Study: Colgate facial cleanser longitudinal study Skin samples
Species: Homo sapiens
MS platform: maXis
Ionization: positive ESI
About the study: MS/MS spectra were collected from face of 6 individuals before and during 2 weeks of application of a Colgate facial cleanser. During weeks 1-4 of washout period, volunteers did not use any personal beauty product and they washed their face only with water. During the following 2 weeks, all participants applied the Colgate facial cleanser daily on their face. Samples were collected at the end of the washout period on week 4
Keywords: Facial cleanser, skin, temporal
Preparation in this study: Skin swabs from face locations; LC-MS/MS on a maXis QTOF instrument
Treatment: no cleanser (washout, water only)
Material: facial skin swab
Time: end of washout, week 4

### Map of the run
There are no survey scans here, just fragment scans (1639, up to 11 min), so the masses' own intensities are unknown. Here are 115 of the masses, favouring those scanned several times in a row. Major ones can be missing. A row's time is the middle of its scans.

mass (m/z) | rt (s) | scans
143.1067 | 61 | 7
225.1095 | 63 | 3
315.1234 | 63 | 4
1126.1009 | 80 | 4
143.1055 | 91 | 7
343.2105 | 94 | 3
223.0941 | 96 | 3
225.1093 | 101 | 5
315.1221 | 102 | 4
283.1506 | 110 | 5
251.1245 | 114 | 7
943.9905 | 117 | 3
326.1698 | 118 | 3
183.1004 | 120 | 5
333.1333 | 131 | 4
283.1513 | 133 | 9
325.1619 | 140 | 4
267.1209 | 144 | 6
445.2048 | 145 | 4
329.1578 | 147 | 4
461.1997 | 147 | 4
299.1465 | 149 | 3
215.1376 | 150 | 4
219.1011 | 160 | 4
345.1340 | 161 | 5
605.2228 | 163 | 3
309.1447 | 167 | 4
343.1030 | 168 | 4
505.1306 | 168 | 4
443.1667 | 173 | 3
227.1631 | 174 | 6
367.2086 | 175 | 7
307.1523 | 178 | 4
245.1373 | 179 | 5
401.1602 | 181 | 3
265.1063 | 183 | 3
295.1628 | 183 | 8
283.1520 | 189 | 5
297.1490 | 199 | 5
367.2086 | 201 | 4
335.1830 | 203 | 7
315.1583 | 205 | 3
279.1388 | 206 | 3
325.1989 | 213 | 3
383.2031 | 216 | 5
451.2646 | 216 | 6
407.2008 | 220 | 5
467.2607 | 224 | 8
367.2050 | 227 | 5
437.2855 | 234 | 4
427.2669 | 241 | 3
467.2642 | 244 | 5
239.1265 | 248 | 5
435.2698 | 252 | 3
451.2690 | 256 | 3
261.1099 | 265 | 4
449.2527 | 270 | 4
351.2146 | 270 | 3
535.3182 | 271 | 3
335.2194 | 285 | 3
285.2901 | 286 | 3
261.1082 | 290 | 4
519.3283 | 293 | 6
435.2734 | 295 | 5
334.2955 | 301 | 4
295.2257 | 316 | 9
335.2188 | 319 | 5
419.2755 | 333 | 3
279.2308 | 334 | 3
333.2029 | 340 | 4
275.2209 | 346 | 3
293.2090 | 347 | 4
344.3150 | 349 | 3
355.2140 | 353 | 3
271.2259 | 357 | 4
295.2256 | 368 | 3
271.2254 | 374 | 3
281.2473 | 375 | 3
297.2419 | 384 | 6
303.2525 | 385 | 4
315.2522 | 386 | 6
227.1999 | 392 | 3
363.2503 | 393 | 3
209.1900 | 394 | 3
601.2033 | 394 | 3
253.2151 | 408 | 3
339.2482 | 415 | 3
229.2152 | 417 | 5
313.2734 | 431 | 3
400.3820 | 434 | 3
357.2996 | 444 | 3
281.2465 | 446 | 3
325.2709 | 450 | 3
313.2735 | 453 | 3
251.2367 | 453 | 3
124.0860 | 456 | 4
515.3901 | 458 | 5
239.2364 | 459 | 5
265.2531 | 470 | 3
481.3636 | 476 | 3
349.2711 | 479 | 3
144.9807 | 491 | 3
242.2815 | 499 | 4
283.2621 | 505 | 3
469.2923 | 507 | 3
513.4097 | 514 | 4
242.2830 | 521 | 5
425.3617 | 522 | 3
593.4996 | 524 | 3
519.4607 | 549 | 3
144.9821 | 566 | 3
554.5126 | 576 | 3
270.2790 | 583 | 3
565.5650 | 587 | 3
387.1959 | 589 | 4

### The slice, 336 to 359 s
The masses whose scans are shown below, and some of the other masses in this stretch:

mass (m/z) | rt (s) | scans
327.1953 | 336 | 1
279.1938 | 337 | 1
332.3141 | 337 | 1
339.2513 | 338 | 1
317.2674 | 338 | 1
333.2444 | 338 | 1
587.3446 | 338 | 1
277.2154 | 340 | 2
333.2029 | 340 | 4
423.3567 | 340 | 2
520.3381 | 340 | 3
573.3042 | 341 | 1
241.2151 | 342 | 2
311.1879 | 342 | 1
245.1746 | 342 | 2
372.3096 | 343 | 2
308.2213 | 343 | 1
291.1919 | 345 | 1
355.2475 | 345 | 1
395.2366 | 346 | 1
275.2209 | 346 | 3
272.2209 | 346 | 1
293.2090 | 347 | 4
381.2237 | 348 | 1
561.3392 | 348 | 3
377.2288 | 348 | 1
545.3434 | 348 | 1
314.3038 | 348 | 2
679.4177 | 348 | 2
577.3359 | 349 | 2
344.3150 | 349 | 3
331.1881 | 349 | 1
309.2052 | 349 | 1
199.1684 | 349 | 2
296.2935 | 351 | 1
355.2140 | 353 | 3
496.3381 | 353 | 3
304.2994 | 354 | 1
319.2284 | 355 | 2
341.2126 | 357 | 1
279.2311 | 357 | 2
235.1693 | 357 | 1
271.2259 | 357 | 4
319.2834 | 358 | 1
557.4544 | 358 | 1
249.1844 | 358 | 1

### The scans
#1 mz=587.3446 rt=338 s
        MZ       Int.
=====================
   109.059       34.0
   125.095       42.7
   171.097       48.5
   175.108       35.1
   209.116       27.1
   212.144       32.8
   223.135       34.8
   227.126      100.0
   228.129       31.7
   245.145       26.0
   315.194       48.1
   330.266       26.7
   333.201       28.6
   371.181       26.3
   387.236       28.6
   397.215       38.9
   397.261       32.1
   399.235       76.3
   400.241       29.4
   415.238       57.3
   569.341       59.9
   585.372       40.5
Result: Ion formula probably C30H51O11+. This scan alone may not settle the call.

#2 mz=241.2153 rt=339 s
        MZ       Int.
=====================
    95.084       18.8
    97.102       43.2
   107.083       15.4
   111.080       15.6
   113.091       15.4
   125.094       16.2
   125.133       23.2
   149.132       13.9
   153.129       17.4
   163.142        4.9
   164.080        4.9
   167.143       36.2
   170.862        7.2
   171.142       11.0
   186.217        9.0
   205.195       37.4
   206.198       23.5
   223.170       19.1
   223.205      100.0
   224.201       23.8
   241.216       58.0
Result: Ion C15H29O2+, likely [M+H]+ of C15H28O2; structure open.
Possible structures for C15H28O2 [M+H]+ (probability): pentadeca-4,6-diene-1,3-diol, CCCCCCCCC=CC=CC(O)CCO (12%); none of these (88%)
Fragment ions: 241.216 precursor; 223.205 C15H27O+; 205.195 C15H25+; 167.143 C11H19O+; 125.133 C9H17+; 111.080 C7H11O+; 97.102 C7H13+; 95.084 C7H11+

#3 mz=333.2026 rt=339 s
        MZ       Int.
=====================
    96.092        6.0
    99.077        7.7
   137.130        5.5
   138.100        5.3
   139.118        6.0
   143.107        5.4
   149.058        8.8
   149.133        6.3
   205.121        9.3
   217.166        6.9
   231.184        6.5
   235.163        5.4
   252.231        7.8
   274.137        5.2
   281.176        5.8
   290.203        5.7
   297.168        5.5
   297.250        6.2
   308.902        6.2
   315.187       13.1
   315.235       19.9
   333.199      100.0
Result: Low-mass fragments fit 149.133 C11H17+, 143.107 C8H15O2+.

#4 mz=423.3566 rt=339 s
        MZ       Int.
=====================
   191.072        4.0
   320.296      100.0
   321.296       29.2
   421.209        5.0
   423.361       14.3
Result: [M+H]+ of C25H46N2O3; a weak lead is CCCCCC=CCC=CCCCCCCCC(=O)NCCC[N+](C)(C)CC(=O)[O-] or something close to it.
Fragment ions: 423.361 precursor; 320.296 C21H38NO+

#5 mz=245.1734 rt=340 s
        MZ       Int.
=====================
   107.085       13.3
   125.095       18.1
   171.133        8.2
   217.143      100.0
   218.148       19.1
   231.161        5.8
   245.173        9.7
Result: Ion C13H25O4+, likely [M+H]+ of C13H24O4; structure open. Likely class: Fatty Acyls. This scan alone may not settle the call.
Possible structures for C13H24O4 [M+H]+ (probability): Diethyl azelate, CCOC(=O)CCCCCCCC(=O)OCC (11%); diethyl 2-hexylpropanedioate, CCCCCCC(C(=O)OCC)C(=O)OCC (5%); none of these (84%)
Fragment ions: 245.173 precursor; 217.143 C11H21O4+; 125.095 C8H13O+; 107.085 C8H11+

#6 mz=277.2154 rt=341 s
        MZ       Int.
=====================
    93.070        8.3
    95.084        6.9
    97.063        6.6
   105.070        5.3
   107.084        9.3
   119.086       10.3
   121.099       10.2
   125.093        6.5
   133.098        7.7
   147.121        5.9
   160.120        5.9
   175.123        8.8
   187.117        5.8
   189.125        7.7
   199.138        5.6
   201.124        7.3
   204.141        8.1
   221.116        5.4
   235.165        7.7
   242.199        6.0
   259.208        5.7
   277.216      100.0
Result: Ion formula probably C18H29O2+.

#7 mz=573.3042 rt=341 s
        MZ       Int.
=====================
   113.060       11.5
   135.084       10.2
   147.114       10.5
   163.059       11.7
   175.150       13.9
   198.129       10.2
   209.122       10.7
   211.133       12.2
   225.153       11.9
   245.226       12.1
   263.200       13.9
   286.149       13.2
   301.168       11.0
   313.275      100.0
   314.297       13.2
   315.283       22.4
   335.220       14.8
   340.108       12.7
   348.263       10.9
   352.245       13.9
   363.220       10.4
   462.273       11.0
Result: A weak lead: LPI 16:0, C25H49O12P, [M+H]+. This scan alone may not settle the call.
Fragment ions: 313.275 C19H37O3+; 263.200 C17H27O2+; 245.226 C18H29+; 211.133 C12H19O3+; 163.059 C6H11O5+; 113.060 C6H9O2+

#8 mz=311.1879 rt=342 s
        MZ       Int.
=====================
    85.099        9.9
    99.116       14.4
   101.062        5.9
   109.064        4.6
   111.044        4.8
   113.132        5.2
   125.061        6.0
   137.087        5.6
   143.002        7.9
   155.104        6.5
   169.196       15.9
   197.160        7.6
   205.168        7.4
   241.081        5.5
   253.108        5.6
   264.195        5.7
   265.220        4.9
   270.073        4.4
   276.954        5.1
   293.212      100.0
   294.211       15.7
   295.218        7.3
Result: Ion formula probably C14H31O5S+. Much of the strong signal is not assigned to this ion.

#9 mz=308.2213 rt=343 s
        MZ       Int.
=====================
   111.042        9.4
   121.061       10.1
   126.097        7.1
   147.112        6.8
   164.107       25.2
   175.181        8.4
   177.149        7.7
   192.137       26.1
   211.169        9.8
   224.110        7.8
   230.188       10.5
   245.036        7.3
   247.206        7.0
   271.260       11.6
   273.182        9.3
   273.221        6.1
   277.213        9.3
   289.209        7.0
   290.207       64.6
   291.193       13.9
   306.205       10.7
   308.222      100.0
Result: Ion formula probably C18H30NO3+.

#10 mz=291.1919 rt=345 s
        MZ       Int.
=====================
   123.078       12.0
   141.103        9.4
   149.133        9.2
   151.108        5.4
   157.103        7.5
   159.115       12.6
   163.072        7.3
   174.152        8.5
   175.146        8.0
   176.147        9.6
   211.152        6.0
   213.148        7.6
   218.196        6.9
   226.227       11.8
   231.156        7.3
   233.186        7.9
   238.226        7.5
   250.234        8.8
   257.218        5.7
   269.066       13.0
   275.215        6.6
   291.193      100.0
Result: Ion formula probably C16H28NaO3+. Another ion of the same compound would help confirm this.

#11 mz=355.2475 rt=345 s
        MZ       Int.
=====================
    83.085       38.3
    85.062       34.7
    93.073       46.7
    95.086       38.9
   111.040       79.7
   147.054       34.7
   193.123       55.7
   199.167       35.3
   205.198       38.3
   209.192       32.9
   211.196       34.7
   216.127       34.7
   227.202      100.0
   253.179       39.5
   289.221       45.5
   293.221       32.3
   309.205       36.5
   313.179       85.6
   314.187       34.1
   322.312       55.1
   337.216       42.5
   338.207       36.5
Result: Losses from the precursor: C2H6O to 309.205, C6H10O4 to 209.192. Low-mass fragments fit 95.086 C7H11+, 83.085 C6H11+.

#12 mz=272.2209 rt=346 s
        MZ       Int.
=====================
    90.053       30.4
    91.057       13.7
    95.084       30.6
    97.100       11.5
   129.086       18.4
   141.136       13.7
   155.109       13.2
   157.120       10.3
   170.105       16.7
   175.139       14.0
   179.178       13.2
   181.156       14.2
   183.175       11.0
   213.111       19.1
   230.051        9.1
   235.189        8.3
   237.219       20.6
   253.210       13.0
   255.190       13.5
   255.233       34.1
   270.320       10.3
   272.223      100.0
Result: Ion formula probably C15H30NO3+. Much of the strong signal is not assigned to this ion.

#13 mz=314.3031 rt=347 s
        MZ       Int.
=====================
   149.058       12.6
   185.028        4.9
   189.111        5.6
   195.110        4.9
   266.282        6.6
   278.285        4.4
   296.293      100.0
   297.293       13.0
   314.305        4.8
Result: Composition C19H40NO2+; not identified further. This scan alone may not settle the call.
Fragment ions: 314.305 precursor; 296.293 C19H38NO+; 278.285 C19H36N+; 266.282 C18H36N+

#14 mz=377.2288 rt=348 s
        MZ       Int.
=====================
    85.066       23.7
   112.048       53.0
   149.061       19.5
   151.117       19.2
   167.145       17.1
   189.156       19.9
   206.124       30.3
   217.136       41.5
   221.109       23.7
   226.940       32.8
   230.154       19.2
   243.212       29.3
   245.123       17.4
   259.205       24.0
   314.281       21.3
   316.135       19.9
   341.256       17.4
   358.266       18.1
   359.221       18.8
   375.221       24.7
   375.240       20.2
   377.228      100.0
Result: Low-mass fragments fit 85.066 C5H9O+.

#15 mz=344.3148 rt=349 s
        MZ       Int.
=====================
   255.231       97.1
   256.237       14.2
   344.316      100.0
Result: Ion formula probably C20H42NO3+.
Fragment ions: 344.316 precursor; 255.231 C16H31O2+

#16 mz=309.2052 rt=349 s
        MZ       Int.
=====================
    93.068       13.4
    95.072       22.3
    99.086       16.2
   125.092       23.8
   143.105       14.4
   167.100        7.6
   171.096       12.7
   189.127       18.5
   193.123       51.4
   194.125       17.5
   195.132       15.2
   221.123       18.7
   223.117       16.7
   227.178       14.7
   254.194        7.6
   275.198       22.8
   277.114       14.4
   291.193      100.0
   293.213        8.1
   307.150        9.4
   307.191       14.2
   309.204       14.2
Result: Ion formula probably C18H29O4+.

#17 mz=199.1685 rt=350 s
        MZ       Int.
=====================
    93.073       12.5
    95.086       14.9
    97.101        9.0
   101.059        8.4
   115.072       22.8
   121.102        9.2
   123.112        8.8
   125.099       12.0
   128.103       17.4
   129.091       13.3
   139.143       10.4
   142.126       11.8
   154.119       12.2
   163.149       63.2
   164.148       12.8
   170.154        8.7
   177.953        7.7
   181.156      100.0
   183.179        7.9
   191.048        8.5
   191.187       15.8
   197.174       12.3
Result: Composition C12H23O2+; not identified further.

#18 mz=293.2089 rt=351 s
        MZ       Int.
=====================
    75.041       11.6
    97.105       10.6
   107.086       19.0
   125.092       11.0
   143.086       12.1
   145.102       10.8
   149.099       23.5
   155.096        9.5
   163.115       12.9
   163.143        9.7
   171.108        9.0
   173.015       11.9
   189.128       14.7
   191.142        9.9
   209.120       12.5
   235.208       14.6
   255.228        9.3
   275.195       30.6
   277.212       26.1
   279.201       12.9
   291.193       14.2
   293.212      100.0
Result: Composition C18H29O3+; not identified further. This scan alone may not settle the call.

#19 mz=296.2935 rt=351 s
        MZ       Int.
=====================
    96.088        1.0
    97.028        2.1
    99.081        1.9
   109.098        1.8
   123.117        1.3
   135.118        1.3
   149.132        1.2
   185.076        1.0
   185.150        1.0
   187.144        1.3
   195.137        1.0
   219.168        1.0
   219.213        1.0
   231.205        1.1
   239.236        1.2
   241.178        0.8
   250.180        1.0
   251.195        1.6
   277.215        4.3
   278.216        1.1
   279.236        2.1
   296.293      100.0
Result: Ion formula probably C19H38NO+. This scan alone may not settle the call.

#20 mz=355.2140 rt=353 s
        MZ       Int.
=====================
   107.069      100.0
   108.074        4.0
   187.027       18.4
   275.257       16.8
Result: Likely 2-(2-dodecoxyethoxy)ethyl hydrogen sulfate, CCCCCCCCCCCCOCCOCCOS(=O)(=O)O or a close isomer (C16H34O6S, [M+H]+). Likely class: Organic sulfuric acids and derivatives.
Fragment ions: 275.257 C16H35O3+; 187.027 C4H11O6S+; 107.069 C4H11O3+

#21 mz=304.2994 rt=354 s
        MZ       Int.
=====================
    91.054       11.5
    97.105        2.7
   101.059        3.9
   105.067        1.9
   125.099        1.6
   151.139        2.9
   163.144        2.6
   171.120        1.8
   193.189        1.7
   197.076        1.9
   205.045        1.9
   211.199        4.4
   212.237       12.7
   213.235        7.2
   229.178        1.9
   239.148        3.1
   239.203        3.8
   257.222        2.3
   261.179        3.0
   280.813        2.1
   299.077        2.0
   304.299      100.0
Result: Composition C21H38N+; not identified further.

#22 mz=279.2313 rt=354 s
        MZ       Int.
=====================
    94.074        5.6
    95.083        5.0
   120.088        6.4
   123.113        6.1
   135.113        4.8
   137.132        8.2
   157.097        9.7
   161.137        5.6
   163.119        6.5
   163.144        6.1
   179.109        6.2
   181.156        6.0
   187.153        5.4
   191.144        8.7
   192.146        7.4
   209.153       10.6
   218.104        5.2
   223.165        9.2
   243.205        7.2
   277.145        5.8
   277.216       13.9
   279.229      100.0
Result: Composition C18H31O2+; not identified further.

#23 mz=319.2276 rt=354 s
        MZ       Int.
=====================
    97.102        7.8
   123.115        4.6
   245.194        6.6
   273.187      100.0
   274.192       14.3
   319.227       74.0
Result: Composition C20H31O3+; not identified further. This scan alone may not settle the call.

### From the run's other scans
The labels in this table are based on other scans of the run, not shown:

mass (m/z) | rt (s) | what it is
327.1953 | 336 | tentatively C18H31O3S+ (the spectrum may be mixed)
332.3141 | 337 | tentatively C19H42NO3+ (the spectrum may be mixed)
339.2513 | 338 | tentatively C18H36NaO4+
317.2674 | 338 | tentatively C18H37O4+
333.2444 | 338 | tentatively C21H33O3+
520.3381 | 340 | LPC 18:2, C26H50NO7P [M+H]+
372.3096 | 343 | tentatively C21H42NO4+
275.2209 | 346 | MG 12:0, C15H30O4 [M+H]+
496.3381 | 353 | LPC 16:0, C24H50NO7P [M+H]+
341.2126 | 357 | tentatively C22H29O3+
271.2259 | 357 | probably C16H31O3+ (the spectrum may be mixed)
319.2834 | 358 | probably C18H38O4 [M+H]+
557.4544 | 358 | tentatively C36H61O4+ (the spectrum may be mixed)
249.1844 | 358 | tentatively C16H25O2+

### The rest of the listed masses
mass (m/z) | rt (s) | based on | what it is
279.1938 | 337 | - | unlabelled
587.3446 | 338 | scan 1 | tentatively C30H51O11+
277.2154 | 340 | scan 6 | tentatively C18H29O2+
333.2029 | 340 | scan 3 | unlabelled
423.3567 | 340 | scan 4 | tentatively CCCCCC=CCC=CCCCCCCCC(=O)NCCC[N+](C)(C)CC(=O)[O-] or an isomer, C25H46N2O3 [M+H]+
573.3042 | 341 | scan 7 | tentatively LPI 16:0, C25H49O12P [M+H]+
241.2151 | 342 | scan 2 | probably C15H28O2 [M+H]+
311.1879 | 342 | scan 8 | tentatively C14H31O5S+ (the spectrum may be mixed)
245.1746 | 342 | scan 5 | probably C13H24O4 [M+H]+
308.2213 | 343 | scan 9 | tentatively C18H30NO3+
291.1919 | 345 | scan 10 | tentatively C16H28NaO3+
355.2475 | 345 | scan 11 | unlabelled
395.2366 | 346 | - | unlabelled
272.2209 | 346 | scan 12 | tentatively C15H30NO3+ (the spectrum may be mixed)
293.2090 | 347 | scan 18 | probably C18H29O3+
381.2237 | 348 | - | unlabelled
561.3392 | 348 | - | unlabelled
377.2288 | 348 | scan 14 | unlabelled
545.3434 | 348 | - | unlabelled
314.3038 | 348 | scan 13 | probably C19H40NO2+
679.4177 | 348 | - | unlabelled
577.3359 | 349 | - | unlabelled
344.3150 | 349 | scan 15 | tentatively C20H42NO3+
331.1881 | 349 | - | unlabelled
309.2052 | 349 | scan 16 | tentatively C18H29O4+
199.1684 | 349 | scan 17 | probably C12H23O2+
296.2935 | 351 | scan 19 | tentatively C19H38NO+
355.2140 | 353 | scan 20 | likely 2-(2-dodecoxyethoxy)ethyl hydrogen sulfate or an isomer, C16H34O6S [M+H]+, usually a lab contaminant
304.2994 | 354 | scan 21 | probably C21H38N+
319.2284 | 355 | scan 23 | probably C20H31O3+
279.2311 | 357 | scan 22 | probably C18H31O2+
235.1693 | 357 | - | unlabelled